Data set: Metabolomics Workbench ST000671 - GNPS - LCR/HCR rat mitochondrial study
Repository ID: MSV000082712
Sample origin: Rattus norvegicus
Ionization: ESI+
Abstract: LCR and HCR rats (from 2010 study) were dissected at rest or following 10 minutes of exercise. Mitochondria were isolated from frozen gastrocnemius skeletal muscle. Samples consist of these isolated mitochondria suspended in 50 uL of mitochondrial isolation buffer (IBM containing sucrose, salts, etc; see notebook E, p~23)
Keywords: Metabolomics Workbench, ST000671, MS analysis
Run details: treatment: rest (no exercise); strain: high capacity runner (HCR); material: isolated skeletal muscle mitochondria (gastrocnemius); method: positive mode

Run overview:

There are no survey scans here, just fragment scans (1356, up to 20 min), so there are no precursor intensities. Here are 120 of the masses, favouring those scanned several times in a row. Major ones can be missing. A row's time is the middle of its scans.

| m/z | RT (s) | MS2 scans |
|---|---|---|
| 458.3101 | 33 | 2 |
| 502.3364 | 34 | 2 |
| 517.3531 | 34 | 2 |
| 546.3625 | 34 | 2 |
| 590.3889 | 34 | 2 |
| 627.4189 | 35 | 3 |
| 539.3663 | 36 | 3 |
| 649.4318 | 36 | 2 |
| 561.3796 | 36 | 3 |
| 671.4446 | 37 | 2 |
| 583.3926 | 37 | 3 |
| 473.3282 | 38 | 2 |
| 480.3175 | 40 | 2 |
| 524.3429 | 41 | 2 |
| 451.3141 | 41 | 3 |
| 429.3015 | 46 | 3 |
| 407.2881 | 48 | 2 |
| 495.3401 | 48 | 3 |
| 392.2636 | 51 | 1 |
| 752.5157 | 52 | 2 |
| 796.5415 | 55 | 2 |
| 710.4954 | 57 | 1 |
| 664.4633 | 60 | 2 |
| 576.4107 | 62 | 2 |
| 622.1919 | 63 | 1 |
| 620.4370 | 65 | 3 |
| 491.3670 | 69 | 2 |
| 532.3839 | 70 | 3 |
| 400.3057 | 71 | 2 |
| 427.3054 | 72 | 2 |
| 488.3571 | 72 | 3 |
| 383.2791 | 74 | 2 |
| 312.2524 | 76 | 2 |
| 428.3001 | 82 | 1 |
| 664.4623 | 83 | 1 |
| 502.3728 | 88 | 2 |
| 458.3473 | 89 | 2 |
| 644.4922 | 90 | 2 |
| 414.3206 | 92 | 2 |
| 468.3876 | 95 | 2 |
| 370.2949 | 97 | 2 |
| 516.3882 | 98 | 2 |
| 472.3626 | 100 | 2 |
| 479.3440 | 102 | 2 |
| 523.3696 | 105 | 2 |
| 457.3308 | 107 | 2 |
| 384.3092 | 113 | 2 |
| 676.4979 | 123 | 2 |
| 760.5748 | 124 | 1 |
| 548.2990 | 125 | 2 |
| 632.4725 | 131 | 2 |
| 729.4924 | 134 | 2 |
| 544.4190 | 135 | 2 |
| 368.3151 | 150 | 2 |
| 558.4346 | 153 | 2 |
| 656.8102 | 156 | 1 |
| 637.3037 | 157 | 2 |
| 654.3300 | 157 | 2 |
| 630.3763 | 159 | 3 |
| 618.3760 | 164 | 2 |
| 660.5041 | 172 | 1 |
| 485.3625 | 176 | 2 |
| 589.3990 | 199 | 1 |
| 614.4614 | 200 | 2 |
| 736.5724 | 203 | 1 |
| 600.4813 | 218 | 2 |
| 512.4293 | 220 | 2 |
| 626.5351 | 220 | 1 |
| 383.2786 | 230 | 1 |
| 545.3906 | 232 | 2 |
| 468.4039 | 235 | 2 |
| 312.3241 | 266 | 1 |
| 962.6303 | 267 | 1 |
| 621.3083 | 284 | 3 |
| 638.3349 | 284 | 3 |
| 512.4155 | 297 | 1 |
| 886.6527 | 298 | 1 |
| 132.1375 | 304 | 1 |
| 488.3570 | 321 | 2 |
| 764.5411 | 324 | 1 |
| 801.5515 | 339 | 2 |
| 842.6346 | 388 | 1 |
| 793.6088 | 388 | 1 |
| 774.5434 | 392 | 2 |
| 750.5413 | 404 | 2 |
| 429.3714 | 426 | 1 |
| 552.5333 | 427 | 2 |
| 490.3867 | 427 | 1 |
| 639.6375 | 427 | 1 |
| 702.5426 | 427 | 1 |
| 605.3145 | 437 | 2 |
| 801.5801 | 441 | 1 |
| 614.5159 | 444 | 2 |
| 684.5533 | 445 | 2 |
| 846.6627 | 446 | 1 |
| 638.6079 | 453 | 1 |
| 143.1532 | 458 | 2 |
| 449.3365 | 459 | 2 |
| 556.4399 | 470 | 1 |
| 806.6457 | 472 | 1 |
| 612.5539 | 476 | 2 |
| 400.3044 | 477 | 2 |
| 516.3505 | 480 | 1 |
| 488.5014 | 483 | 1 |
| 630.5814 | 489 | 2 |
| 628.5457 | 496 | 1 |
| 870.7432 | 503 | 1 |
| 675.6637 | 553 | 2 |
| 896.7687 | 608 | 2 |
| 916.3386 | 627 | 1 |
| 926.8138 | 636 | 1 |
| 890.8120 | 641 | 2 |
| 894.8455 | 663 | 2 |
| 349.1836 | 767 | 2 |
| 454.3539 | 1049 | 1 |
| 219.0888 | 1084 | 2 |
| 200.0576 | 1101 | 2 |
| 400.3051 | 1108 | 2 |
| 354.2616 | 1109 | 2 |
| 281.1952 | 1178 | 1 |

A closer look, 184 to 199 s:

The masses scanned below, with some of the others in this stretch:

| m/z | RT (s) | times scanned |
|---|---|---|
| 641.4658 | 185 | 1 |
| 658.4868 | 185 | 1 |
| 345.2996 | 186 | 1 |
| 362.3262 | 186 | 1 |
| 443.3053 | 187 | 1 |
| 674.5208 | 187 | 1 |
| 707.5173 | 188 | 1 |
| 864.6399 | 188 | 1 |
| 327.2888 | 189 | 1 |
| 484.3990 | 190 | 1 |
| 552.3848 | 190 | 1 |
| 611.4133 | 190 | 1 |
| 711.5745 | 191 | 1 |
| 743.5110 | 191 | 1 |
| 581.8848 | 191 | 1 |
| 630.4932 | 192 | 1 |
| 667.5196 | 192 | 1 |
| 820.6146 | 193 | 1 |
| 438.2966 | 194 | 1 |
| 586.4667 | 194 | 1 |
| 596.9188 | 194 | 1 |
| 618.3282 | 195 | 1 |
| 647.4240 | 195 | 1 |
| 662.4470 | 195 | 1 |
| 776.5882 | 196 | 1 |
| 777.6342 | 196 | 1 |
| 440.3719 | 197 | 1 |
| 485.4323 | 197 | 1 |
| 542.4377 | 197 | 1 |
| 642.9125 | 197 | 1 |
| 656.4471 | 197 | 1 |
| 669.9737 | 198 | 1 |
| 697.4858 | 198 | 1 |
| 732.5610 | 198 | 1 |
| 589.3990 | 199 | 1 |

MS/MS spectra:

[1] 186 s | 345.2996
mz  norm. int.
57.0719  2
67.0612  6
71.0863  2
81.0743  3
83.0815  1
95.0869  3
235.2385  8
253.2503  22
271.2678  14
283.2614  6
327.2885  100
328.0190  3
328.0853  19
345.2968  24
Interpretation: A weak lead: MG 17:0, C20H40O4, [M+H]+. This scan alone may not settle the call. Estimated probability 0.50.
Peaks:
  283.2614 = C18H35O2+ loss of C2H6O2
  327.2885 = C20H39O3+ loss of H2O
  345.2968 = C20H41O4+ precursor

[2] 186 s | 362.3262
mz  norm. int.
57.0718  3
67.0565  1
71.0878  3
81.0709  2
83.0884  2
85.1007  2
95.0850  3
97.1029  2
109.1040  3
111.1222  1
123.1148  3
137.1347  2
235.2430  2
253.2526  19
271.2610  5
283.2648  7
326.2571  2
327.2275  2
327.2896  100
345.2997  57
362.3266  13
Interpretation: Comes out with scan 1, and the two masses fit one molecule, C20H40O4, as [M+H]+ there and [M+NH4]+ here. Probably MG 17:0, C20H40O4, as [M+NH4]+. Estimated probability 0.83.
Peaks:
  253.2526 = C17H33O+
  271.2610 = C17H35O2+ loss of C3H9NO2
  327.2896 = C20H39O3+ loss of H2O + NH3
  345.2997 = C20H41O4+ loss of NH3
  362.3266 = C20H44NO4+ precursor

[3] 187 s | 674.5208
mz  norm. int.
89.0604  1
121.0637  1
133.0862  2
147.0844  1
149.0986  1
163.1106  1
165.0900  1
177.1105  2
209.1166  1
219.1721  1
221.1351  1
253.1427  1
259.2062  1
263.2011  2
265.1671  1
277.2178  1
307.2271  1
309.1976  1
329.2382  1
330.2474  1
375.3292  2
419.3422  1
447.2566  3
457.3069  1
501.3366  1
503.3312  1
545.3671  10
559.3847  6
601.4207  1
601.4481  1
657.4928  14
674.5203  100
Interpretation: C37H72NO9+; most likely C37H68O9 as [M+NH4]+. No structure assigned. Estimated probability 0.80.
Peaks:
  121.0637 = C8H9O+
  209.1166 = C12H17O3+
  259.2062 = C18H27O+
  263.2011 = C17H27O2+
  307.2271 = C19H31O3+
  447.2566 = C22H39O9+
  545.3671 = C29H53O9+
  559.3847 = C30H55O9+
  657.4928 = C37H69O9+ loss of NH3
  674.5203 = C37H72NO9+ precursor

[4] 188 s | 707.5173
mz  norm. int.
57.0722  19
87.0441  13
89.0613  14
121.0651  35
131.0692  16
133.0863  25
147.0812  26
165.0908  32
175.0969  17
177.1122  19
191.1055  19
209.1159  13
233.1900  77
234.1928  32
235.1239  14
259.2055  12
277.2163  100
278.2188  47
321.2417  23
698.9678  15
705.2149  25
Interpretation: Small ions: 133.0863 C6H13O3+, 121.0651 C8H9O+, 87.0441 C4H7O2+.

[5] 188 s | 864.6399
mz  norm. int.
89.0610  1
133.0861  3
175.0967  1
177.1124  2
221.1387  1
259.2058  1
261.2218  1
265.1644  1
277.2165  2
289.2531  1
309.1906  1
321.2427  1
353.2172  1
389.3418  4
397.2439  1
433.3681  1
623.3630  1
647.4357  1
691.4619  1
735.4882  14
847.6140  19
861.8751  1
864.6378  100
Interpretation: C46H90NO13+; most likely C46H86O13 as [M+NH4]+. No structure assigned. Estimated probability 0.81.
Peaks:
  259.2058 = C18H27O+
  277.2165 = C18H29O2+
  321.2427 = C20H33O3+
  389.3418 = C26H45O2+
  623.3630 = C30H55O13+
  691.4619 = C36H67O12+
  735.4882 = C38H71O13+
  847.6140 = C46H87O13+ loss of NH3
  864.6378 = C46H90NO13+ precursor
Structure candidates for C46H86O13 [M+NH4]+, most likely first:
  19% CC(C)(C)CC(C)(C)c1ccc(OCCOCCOCCOCCOCCOCCOCCOCCOCCOCCOCCOCCO)c(C(C)(C)CC(C)(C)C)c1 (in silico)
  81% not listed

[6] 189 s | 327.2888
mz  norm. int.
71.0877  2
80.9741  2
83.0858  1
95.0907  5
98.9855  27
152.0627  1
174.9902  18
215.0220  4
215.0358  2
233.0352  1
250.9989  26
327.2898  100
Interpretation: Ion formula probably C20H39O3+. This ion alone may not settle the call.

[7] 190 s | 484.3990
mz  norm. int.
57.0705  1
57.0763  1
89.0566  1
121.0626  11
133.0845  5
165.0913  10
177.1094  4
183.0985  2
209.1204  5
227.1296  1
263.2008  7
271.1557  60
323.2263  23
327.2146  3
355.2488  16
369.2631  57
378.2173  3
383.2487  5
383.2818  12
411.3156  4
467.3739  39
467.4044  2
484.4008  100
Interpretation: Ion formula probably C28H54NO5+. This scan alone may not settle the call. Estimated probability 0.90.
Peaks:
  165.0913 = C10H13O2+
  263.2008 = C17H27O2+
  327.2146 = C18H31O5+
  355.2488 = C20H35O5+
  369.2631 = C21H37O5+
  467.3739 = C28H51O5+ loss of NH3
  484.4008 = C28H54NO5+ precursor

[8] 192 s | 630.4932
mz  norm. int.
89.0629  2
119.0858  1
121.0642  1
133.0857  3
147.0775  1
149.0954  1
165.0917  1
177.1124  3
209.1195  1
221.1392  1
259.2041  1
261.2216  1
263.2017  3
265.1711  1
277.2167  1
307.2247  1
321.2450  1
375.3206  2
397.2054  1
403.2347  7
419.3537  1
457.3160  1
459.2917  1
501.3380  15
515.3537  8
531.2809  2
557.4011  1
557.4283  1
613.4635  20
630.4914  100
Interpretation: C35H68NO8+; most likely C35H64O8 as [M+NH4]+. No structure assigned. Estimated probability 0.81.
Peaks:
  121.0642 = C8H9O+
  277.2167 = C18H29O2+
  307.2247 = C19H31O3+
  459.2917 = C24H43O8+
  515.3537 = C28H51O8+
  557.4011 = C31H57O8+ loss of C4H11N
  613.4635 = C35H65O8+ loss of NH3
  630.4914 = C35H68NO8+ precursor

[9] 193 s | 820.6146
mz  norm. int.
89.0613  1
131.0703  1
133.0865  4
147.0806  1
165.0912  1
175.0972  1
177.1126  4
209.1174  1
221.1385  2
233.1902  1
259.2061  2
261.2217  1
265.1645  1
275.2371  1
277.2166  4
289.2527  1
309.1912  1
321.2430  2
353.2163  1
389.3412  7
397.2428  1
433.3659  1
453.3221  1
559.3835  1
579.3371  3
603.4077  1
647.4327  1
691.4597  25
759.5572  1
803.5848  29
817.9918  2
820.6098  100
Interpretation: C44H86NO12+; most likely C44H82O12 as [M+NH4]+. No structure assigned. Estimated probability 0.80.
Peaks:
  259.2061 = C18H27O+
  277.2166 = C18H29O2+
  321.2430 = C20H33O3+
  389.3412 = C26H45O2+
  579.3371 = C28H51O12+
  647.4327 = C34H63O11+
  691.4597 = C36H67O12+
  803.5848 = C44H83O12+ loss of NH3
  820.6098 = C44H86NO12+ precursor
Structure candidates for C44H82O12 [M+NH4]+, most likely first:
  15% CC(C)(C)CC(C)(C)c1ccc(OCCOCCOCCOCCOCCOCCOCCOCCOCCOCCOCCO)c(C(C)(C)CC(C)(C)C)c1 (in silico)
  85% not listed

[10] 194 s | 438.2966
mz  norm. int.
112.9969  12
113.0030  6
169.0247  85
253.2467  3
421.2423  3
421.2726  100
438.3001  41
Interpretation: Formula candidates: C21H45NO6P+, score 0.75. If C21H45NO6P+: fragments: 421.2726 C21H42O6P+, 169.0247 C4H10O5P+.

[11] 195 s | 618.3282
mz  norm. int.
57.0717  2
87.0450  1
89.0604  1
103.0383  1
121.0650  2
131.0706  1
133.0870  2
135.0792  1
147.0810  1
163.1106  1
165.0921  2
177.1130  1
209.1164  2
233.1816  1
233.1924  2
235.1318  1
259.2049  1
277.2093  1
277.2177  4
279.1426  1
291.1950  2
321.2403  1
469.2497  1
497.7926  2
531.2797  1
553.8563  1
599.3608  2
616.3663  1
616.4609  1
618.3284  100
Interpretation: Small ions: 131.0706 C6H11O3+, 121.0650 C8H9O+, 103.0383 C4H7O3+, 89.0604 C4H9O2+.

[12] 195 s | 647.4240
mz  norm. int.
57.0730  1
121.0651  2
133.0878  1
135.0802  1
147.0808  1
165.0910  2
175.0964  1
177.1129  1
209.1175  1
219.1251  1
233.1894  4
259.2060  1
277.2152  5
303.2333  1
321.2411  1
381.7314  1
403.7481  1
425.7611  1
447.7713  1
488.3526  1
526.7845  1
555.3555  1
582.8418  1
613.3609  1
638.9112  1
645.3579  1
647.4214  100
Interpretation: Small ions: 135.0802 C9H11O+, 121.0651 C8H9O+.

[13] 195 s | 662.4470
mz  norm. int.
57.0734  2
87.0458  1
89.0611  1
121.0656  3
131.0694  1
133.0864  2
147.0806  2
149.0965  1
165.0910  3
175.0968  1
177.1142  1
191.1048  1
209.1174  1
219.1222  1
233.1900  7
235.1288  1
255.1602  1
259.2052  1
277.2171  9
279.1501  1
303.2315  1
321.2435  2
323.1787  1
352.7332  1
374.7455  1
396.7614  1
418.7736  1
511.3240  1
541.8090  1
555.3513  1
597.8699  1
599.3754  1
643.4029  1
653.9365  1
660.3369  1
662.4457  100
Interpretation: C34H64NO11+; most likely C34H60O11 as [M+NH4]+. No structure assigned. Estimated probability 0.88.
Peaks:
  131.0694 = C6H11O3+
  133.0864 = C6H13O3+
  147.0806 = C10H11O+
  149.0965 = C10H13O+
  165.0910 = C10H13O2+
  175.0968 = C8H15O4+
  177.1142 = C11H15NO+•
  209.1174 = C12H17O3+
  219.1222 = C10H19O5+
  233.1900 = C16H25O+
  259.2052 = C18H27O+
  277.2171 = C18H29O2+
  303.2315 = C20H31O2+
  321.2435 = C23H31N+•
  323.1787 = C25H23+
  599.3754 = C32H55O10+
  662.4457 = C34H64NO11+ precursor
Structure candidates for C34H60O11 [M+NH4]+, most likely first:
  41% CCCCCCCCc1ccc(OCCOCCOCCOCCOCCOCCOCCOCCOCCC(=O)OC)cc1
  8% CCCCCCCCc1ccc(OCCOCCOCCOCCOCCOCCOCCOCCOCCOC(C)=O)cc1
  4% CCCCCCCCc1ccc(OCCOCCOCCOCCOCCOCCOCCOCCOCCOCC=O)cc1
  3% COC(=O)CCOCCOCCOCCOCCOCCOCCOCCOCCOc1ccc(C(C)(C)CC(C)(C)C)cc1 (in silico)
  44% not listed

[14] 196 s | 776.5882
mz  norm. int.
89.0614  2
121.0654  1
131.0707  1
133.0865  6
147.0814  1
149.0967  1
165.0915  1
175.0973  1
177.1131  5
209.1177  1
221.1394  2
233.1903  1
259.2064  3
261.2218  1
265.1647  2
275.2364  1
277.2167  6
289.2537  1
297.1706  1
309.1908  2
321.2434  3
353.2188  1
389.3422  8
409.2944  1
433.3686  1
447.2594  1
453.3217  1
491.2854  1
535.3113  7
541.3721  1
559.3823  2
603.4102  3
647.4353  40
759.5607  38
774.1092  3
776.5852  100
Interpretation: Ion formula probably C42H82NO11+. Estimated probability 0.67.
Peaks:
  259.2064 = C18H27O+
  265.1647 = C12H25O6+
  277.2167 = C18H29O2+
  309.1908 = C14H29O7+
  321.2434 = C20H33O3+
  389.3422 = C26H45O2+
  535.3113 = C26H47O11+
  559.3823 = C30H55O9+
  603.4102 = C32H59O10+
  647.4353 = C34H63O11+
  759.5607 = C42H79O11+ loss of NH3
  776.5852 = C42H82NO11+ precursor
Structure candidates for C42H78O11 [M+NH4]+, most likely first:
  17% CC(C)(C)CC(C)(C)c1ccc(OCCOCCOCCOCCOCCOCCOCCOCCOCCOCCO)c(C(C)(C)CC(C)(C)C)c1 (in silico)
  83% not listed

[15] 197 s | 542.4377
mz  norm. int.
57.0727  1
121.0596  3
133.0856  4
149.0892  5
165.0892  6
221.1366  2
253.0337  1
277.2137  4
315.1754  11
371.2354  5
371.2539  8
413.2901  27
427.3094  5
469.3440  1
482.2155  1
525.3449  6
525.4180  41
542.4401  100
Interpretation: Ion formula probably C31H60NO6+. This scan alone may not settle the call.

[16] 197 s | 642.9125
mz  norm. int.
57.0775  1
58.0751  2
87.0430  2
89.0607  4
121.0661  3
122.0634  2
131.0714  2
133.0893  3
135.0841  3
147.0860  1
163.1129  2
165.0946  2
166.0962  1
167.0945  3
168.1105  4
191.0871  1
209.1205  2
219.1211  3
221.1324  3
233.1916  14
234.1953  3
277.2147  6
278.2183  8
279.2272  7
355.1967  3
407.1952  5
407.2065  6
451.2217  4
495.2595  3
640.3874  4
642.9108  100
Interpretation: Small ions: 166.0962 C8H12N3O+, 87.0430 C4H7O2+.

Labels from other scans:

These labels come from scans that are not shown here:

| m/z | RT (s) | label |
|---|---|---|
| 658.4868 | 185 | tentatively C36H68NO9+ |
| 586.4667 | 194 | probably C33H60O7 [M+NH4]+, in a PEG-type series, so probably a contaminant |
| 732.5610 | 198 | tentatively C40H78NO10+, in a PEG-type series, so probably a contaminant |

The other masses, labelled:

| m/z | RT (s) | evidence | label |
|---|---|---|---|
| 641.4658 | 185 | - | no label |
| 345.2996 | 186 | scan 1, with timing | probably [M+H]+ of the molecule that gives 362.3262 (likely MG 17:0) |
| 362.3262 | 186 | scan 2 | likely MG 17:0, C20H40O4 [M+NH4]+ |
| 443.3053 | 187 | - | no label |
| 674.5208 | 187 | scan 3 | probably C37H68O9 [M+NH4]+, in a PEG-type series, so probably a contaminant |
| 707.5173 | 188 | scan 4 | no label |
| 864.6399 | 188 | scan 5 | probably C46H86O13 [M+NH4]+, in a PEG-type series, so probably a contaminant |
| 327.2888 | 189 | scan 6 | tentatively C20H39O3+ |
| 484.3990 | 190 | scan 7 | tentatively C28H54NO5+, in a PEG-type series, so probably a contaminant |
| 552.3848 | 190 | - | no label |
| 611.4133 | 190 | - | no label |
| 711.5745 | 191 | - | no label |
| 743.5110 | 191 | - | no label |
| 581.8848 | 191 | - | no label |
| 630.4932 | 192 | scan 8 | probably C35H64O8 [M+NH4]+, in a PEG-type series, so probably a contaminant |
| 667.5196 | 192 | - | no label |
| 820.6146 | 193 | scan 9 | probably C44H82O12 [M+NH4]+, in a PEG-type series, so probably a contaminant |
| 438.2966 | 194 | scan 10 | no label |
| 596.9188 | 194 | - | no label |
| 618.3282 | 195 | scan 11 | no label |
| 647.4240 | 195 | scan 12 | no label |
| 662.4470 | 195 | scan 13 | probably C34H60O11 [M+NH4]+, in a PEG-type series, so probably a contaminant |
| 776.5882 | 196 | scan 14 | tentatively C42H82NO11+, in a PEG-type series, so probably a contaminant |
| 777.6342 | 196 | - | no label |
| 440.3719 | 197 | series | probably an ethoxylated polymer, in a series with steps of C2H4O |
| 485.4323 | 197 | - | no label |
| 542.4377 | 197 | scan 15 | tentatively C31H60NO6+ |
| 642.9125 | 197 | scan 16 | no label |
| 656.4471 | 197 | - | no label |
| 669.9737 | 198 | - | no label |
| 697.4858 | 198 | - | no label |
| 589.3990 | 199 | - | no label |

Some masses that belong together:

- At 186 s, 2 masses probably come from one molecule, likely MG 17:0 (C20H40O4): 362.3262 [M+NH4]+ and 345.2996 [M+H]+.